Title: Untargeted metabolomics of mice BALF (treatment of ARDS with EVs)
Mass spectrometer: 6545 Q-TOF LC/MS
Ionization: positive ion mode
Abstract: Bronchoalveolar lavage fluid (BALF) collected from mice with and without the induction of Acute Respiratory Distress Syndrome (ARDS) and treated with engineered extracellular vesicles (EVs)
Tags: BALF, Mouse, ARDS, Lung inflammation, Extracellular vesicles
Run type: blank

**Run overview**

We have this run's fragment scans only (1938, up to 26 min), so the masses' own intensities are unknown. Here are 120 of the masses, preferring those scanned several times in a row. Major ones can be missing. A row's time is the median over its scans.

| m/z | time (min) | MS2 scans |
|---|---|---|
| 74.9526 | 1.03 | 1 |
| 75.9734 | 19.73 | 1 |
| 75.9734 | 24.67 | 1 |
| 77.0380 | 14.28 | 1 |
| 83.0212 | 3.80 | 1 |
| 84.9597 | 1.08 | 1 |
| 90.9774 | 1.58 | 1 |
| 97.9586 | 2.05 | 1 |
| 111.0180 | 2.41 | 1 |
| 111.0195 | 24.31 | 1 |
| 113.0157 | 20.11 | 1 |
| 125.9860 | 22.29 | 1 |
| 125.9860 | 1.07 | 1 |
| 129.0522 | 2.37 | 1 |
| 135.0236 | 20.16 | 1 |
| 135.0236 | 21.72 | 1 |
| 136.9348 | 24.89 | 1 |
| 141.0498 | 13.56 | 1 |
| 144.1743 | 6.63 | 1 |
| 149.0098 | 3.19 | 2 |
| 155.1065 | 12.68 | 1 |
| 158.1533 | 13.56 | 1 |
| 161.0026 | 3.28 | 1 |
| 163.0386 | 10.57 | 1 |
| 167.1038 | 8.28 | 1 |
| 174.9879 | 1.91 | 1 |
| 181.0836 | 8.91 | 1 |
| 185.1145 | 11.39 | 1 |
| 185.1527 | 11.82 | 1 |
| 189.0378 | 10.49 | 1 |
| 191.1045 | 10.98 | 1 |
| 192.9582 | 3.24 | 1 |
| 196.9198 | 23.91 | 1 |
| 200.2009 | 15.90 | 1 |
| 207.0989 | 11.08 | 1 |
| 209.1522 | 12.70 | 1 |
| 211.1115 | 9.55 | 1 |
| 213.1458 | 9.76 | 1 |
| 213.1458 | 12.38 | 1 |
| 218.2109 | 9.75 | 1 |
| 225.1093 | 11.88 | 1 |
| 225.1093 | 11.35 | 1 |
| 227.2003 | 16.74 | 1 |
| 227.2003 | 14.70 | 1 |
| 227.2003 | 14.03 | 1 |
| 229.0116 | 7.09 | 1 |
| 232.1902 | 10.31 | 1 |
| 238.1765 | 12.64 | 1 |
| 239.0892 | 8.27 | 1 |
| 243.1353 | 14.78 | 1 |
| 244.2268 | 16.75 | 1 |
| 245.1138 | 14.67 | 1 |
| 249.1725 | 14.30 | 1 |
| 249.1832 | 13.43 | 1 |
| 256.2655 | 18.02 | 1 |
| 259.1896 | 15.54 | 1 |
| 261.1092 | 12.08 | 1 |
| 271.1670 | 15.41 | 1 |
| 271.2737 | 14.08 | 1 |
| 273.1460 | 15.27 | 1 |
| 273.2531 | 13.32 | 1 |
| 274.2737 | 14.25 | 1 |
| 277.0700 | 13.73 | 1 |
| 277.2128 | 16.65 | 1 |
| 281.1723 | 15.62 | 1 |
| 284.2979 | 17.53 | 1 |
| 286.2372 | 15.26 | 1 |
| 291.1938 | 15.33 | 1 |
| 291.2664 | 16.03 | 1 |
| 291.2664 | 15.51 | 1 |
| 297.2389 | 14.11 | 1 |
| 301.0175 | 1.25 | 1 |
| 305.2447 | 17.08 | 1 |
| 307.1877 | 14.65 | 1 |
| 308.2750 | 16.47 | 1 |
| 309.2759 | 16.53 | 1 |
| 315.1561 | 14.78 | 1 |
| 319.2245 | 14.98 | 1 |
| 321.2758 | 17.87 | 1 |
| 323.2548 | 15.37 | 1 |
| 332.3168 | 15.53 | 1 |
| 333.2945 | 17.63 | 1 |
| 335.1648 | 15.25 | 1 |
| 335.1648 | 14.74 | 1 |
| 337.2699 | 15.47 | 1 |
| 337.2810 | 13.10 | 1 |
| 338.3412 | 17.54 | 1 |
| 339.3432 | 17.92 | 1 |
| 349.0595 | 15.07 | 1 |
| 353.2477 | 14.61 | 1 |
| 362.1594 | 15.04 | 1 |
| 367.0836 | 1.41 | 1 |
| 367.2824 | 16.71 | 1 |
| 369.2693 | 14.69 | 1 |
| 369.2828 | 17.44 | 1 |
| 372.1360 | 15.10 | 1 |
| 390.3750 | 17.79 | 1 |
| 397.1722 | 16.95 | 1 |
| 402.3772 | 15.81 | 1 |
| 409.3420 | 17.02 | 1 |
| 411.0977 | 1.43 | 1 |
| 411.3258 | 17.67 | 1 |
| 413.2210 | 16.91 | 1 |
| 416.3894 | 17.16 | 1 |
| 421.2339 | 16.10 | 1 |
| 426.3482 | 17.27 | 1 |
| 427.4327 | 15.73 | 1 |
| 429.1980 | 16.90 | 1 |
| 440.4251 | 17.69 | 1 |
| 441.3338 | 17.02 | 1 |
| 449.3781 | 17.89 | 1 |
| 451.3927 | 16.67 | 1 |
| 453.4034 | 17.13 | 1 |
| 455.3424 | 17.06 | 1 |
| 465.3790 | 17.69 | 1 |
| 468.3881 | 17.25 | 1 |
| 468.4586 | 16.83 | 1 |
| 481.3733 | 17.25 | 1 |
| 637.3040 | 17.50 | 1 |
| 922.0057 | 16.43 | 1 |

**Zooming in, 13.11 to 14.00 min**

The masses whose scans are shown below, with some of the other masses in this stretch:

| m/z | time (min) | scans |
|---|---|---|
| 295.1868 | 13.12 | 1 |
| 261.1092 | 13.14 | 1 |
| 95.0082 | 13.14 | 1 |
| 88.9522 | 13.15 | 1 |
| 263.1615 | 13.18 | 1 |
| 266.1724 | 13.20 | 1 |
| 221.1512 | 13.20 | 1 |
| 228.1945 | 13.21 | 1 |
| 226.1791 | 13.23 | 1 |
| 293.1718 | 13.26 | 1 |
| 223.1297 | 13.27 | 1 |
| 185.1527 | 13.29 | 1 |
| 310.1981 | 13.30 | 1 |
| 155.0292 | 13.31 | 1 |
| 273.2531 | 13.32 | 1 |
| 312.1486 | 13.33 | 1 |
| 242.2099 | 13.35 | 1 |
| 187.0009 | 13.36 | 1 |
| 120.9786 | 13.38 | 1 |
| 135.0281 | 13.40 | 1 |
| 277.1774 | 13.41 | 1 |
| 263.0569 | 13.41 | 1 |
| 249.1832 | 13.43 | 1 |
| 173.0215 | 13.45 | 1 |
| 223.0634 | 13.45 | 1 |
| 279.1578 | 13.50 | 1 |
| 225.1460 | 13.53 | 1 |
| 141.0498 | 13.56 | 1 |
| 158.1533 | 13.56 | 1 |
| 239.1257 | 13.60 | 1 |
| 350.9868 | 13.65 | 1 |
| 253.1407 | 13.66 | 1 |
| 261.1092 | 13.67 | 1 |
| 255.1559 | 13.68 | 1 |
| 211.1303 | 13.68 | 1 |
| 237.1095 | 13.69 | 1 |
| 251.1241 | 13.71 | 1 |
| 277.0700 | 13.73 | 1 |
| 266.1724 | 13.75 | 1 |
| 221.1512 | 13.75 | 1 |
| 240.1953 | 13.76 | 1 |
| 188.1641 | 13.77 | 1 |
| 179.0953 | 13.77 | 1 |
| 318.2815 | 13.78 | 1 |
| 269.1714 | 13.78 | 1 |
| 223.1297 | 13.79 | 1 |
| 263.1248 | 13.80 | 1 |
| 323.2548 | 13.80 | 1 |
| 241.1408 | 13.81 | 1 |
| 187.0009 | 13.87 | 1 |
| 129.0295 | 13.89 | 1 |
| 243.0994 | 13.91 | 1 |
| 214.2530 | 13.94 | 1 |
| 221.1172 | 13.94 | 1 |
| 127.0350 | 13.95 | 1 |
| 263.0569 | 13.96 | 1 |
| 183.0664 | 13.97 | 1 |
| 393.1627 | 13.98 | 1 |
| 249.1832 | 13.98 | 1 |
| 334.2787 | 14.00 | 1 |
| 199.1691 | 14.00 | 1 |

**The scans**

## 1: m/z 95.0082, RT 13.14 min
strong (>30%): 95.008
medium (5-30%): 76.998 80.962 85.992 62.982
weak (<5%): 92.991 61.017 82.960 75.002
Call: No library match. No confident formula. Losses from the precursor: H2O to 76.998, CH4O to 62.982.

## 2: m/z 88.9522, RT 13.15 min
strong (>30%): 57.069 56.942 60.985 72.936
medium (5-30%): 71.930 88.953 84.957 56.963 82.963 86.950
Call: Likely inorganic or metal-containing ion.

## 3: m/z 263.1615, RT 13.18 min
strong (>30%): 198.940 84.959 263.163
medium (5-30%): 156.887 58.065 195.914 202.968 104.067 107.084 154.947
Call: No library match. No confident formula.

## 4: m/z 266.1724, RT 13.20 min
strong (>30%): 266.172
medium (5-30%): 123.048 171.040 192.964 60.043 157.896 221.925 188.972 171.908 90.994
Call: Ion formula C13H25NNaO3+; adduct and structure open. Another ion of the same compound would help confirm this. Much of the strong signal is not assigned to this ion.

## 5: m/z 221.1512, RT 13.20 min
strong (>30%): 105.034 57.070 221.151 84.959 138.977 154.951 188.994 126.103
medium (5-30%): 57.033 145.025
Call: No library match. No confident formula.

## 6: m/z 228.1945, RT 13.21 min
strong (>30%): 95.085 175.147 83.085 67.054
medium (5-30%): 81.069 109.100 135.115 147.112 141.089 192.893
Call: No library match. No confident formula.

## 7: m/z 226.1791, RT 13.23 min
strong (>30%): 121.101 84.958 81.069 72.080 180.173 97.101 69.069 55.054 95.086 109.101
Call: Best ion formula, uncertain: C13H24NO2+. A better scan would help confirm this.

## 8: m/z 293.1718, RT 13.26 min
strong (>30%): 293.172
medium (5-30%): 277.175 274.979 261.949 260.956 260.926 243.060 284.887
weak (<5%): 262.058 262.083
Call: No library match. No confident formula.

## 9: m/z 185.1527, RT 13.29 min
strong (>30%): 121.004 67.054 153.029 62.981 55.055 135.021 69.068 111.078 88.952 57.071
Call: Ion formula C11H21O2+; adduct and structure open. A better scan would help confirm this. Much of the strong signal is not assigned to this ion.

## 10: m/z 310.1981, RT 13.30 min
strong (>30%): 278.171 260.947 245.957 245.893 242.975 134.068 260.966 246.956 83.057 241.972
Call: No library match. No confident formula. Losses from the precursor: CH4O to 278.171.

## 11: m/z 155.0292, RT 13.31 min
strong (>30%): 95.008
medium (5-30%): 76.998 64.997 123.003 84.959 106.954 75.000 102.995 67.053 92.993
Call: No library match. No confident formula. Losses from the precursor: CH4O to 123.003, C2H4O2 to 95.008.

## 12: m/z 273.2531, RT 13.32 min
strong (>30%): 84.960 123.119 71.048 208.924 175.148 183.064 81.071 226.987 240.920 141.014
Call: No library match. No confident formula.

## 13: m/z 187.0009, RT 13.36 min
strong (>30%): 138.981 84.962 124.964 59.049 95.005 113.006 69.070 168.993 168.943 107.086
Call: Best ion formula, uncertain: C3H8O7P+. Much of the strong signal is not assigned to this ion.

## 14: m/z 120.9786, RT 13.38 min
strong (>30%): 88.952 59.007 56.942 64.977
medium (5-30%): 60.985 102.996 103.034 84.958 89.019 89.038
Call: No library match. No confident formula. Losses from the precursor: CH4O to 88.952, 2 H2O to 84.958.

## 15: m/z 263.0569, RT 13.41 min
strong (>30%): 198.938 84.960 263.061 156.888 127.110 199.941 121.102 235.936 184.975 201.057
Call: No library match. No confident formula.

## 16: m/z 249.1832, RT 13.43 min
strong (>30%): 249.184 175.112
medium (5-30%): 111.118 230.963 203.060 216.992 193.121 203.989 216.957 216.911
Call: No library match. No confident formula. Losses from the precursor: C4H8 to 193.121.

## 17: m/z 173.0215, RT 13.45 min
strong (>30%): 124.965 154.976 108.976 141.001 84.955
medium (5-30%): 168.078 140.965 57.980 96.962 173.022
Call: Best ion formula, uncertain: C3H10O6P+. Much of the strong signal is not assigned to this ion.

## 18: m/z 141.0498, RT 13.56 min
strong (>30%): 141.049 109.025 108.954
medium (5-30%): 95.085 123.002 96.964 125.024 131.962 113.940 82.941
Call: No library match. No confident formula.

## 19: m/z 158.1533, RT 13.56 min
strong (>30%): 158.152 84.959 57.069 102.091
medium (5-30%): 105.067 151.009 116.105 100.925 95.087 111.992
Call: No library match. No confident formula. Losses from the precursor: C3H6 to 116.105, C4H8 to 102.091.

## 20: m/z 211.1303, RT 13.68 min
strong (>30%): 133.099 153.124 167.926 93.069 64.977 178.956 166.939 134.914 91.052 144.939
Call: Best ion formula, uncertain: C10H20NaO3+. The call may need more than this one scan. Much of the strong signal is not assigned to this ion.

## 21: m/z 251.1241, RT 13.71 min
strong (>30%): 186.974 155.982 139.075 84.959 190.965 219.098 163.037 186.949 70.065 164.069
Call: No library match. No confident formula. Losses from the precursor: CH4O to 219.098.

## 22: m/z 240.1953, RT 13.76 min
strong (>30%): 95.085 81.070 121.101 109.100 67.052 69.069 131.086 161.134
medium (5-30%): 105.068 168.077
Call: Best ion formula, uncertain: C14H26NO2+.
Structure candidates for C14H22O2 [M+NH4]+, most likely first: Kobusone, CC1(C)CC2C(=O)CCC3OC3(C)CCC21 (0.20); something else (0.80)
Annotated peaks: m/z 69.069 C5H9+; m/z 81.070 C6H9+; m/z 95.085 C7H11+; m/z 121.101 C9H13+; m/z 131.086 C10H11+; m/z 161.134 C12H17+

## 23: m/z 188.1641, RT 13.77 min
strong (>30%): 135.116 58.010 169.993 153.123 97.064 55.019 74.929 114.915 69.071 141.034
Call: Best ion formula, uncertain: C10H22NO2+. Much of the strong signal is not assigned to this ion.

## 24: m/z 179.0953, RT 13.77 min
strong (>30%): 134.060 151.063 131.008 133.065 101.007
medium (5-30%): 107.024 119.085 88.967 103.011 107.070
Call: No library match. No confident formula. Losses from the precursor: C2H4 to 151.063.

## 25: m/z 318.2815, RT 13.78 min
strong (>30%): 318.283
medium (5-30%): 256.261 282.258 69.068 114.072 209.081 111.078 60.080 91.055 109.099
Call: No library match. No confident formula. Losses from the precursor: 2 H2O to 282.258.

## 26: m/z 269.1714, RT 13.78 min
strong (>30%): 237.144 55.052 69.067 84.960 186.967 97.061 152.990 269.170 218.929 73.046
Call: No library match. No confident formula. Losses from the precursor: CH4O to 237.144.

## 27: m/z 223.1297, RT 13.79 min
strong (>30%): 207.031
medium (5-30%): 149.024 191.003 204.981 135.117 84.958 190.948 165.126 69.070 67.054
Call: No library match. No confident formula.

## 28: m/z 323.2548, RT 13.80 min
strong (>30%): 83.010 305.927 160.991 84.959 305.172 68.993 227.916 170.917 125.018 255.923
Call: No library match. No confident formula.

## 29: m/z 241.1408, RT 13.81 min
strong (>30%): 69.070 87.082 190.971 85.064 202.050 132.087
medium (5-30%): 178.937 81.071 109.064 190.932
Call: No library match. No confident formula.

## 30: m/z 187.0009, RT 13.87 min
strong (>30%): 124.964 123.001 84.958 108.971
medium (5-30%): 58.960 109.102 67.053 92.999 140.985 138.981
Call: Best ion formula, uncertain: C3H8O7P+. Much of the strong signal is not assigned to this ion.

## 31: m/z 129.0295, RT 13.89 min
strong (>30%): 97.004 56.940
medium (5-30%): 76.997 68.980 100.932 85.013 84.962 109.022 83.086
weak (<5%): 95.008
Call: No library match. No confident formula. Losses from the precursor: CH4O to 97.004.

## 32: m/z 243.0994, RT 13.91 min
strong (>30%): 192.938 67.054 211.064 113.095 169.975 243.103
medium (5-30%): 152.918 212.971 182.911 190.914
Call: Best ion formula, uncertain: C13H16NaO3+. Another ion of the same compound would help confirm this. Much of the strong signal is not assigned to this ion.

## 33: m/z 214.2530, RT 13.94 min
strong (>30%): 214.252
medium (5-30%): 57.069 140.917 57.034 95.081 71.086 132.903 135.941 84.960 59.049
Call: Best ion formula, uncertain: C14H32N+.

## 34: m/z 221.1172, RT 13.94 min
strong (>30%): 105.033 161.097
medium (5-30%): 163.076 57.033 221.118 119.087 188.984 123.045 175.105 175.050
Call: C13H17O3+; most likely C13H16O3 as [M+H]+. No structure assigned.
Annotated peaks: m/z 57.033 C3H5O+; m/z 105.033 C7H5O+; m/z 119.087 C9H11+; m/z 123.045 C7H7O2+; m/z 161.097 C11H13O+; m/z 163.076 C10H11O2+; m/z 221.118 C13H17O3+ (precursor)

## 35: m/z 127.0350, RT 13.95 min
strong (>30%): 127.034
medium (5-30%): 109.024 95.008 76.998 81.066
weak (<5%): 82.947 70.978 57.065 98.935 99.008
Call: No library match. No confident formula. Losses from the precursor: H2O to 109.024, CH4O to 95.008.

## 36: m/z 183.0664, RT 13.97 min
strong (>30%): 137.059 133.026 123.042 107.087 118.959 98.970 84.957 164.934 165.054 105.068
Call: C9H11O4+; most likely C9H10O4 as [M+H]+. No structure assigned. Much of the strong signal is not assigned to this ion.

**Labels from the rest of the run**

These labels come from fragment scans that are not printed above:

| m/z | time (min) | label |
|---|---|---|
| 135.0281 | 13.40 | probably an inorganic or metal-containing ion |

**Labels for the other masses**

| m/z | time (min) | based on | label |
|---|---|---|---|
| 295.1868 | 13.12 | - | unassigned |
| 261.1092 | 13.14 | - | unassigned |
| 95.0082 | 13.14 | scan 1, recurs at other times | unassigned (perhaps background, or a peak's tail) |
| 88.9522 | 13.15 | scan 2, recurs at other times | probably an inorganic or metal-containing ion (perhaps background, or a peak's tail) |
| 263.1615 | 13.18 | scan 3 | unassigned |
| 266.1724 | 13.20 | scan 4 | probably C13H25NNaO3+ (the spectrum may be mixed) |
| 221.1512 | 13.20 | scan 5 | unassigned |
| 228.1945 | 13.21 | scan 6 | unassigned |
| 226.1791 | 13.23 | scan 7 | tentatively C13H24NO2+ |
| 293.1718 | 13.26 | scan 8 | unassigned |
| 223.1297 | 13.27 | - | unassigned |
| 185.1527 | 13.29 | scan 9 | probably C11H21O2+ (the spectrum may be mixed) |
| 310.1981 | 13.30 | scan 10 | unassigned |
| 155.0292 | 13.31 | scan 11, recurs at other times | unassigned (perhaps background, or a peak's tail) |
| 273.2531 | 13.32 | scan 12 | unassigned |
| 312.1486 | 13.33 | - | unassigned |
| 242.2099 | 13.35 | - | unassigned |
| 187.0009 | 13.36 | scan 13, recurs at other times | tentatively C3H8O7P+ (the spectrum may be mixed) (perhaps background, or a peak's tail) |
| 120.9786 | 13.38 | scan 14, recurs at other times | unassigned (perhaps background, or a peak's tail) |
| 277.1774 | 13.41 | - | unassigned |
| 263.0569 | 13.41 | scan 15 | unassigned |
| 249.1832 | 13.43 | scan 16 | unassigned |
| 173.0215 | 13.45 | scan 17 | tentatively C3H10O6P+ (the spectrum may be mixed) |
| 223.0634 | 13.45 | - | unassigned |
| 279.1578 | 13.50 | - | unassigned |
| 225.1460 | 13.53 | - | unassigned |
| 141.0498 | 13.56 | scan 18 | unassigned |
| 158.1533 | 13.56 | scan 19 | unassigned |
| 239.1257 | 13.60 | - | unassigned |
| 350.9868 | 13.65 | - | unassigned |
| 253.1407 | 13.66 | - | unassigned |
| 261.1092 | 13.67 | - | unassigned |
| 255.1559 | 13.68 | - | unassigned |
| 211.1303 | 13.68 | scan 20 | tentatively C10H20NaO3+ (the spectrum may be mixed) |
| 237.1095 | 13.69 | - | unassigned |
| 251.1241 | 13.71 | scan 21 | unassigned |
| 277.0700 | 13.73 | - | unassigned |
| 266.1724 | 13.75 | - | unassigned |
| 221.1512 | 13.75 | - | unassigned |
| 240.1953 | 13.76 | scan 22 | tentatively C14H26NO2+ |
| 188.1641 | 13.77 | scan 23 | tentatively C10H22NO2+ (the spectrum may be mixed) |
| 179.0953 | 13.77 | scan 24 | unassigned |
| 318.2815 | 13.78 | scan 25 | unassigned |
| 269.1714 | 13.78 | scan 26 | unassigned |
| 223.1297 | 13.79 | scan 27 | unassigned |
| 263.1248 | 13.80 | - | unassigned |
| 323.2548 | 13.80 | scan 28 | unassigned |
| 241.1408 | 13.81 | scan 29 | unassigned |
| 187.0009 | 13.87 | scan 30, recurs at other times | tentatively C3H8O7P+ (the spectrum may be mixed) (perhaps background, or a peak's tail) |
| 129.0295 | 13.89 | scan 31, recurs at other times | unassigned (perhaps background, or a peak's tail) |
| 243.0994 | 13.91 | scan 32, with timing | probably [M+Na]+ of the molecule that gives 221.1172 (C13H16O3) |
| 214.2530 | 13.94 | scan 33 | tentatively C14H32N+ |
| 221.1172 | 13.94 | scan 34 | probably C13H16O3 [M+H]+ |
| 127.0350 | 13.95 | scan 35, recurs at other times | unassigned (perhaps background, or a peak's tail) |
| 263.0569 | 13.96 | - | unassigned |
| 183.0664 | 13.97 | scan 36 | probably C9H10O4 [M+H]+ (the spectrum may be mixed) |
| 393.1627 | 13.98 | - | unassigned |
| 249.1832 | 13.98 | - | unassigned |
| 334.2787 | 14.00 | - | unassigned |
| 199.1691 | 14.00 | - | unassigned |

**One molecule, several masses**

- At 13.94 min, 2 masses probably come from one molecule, C13H16O3: 221.1172 [M+H]+ and 243.0994 [M+Na]+.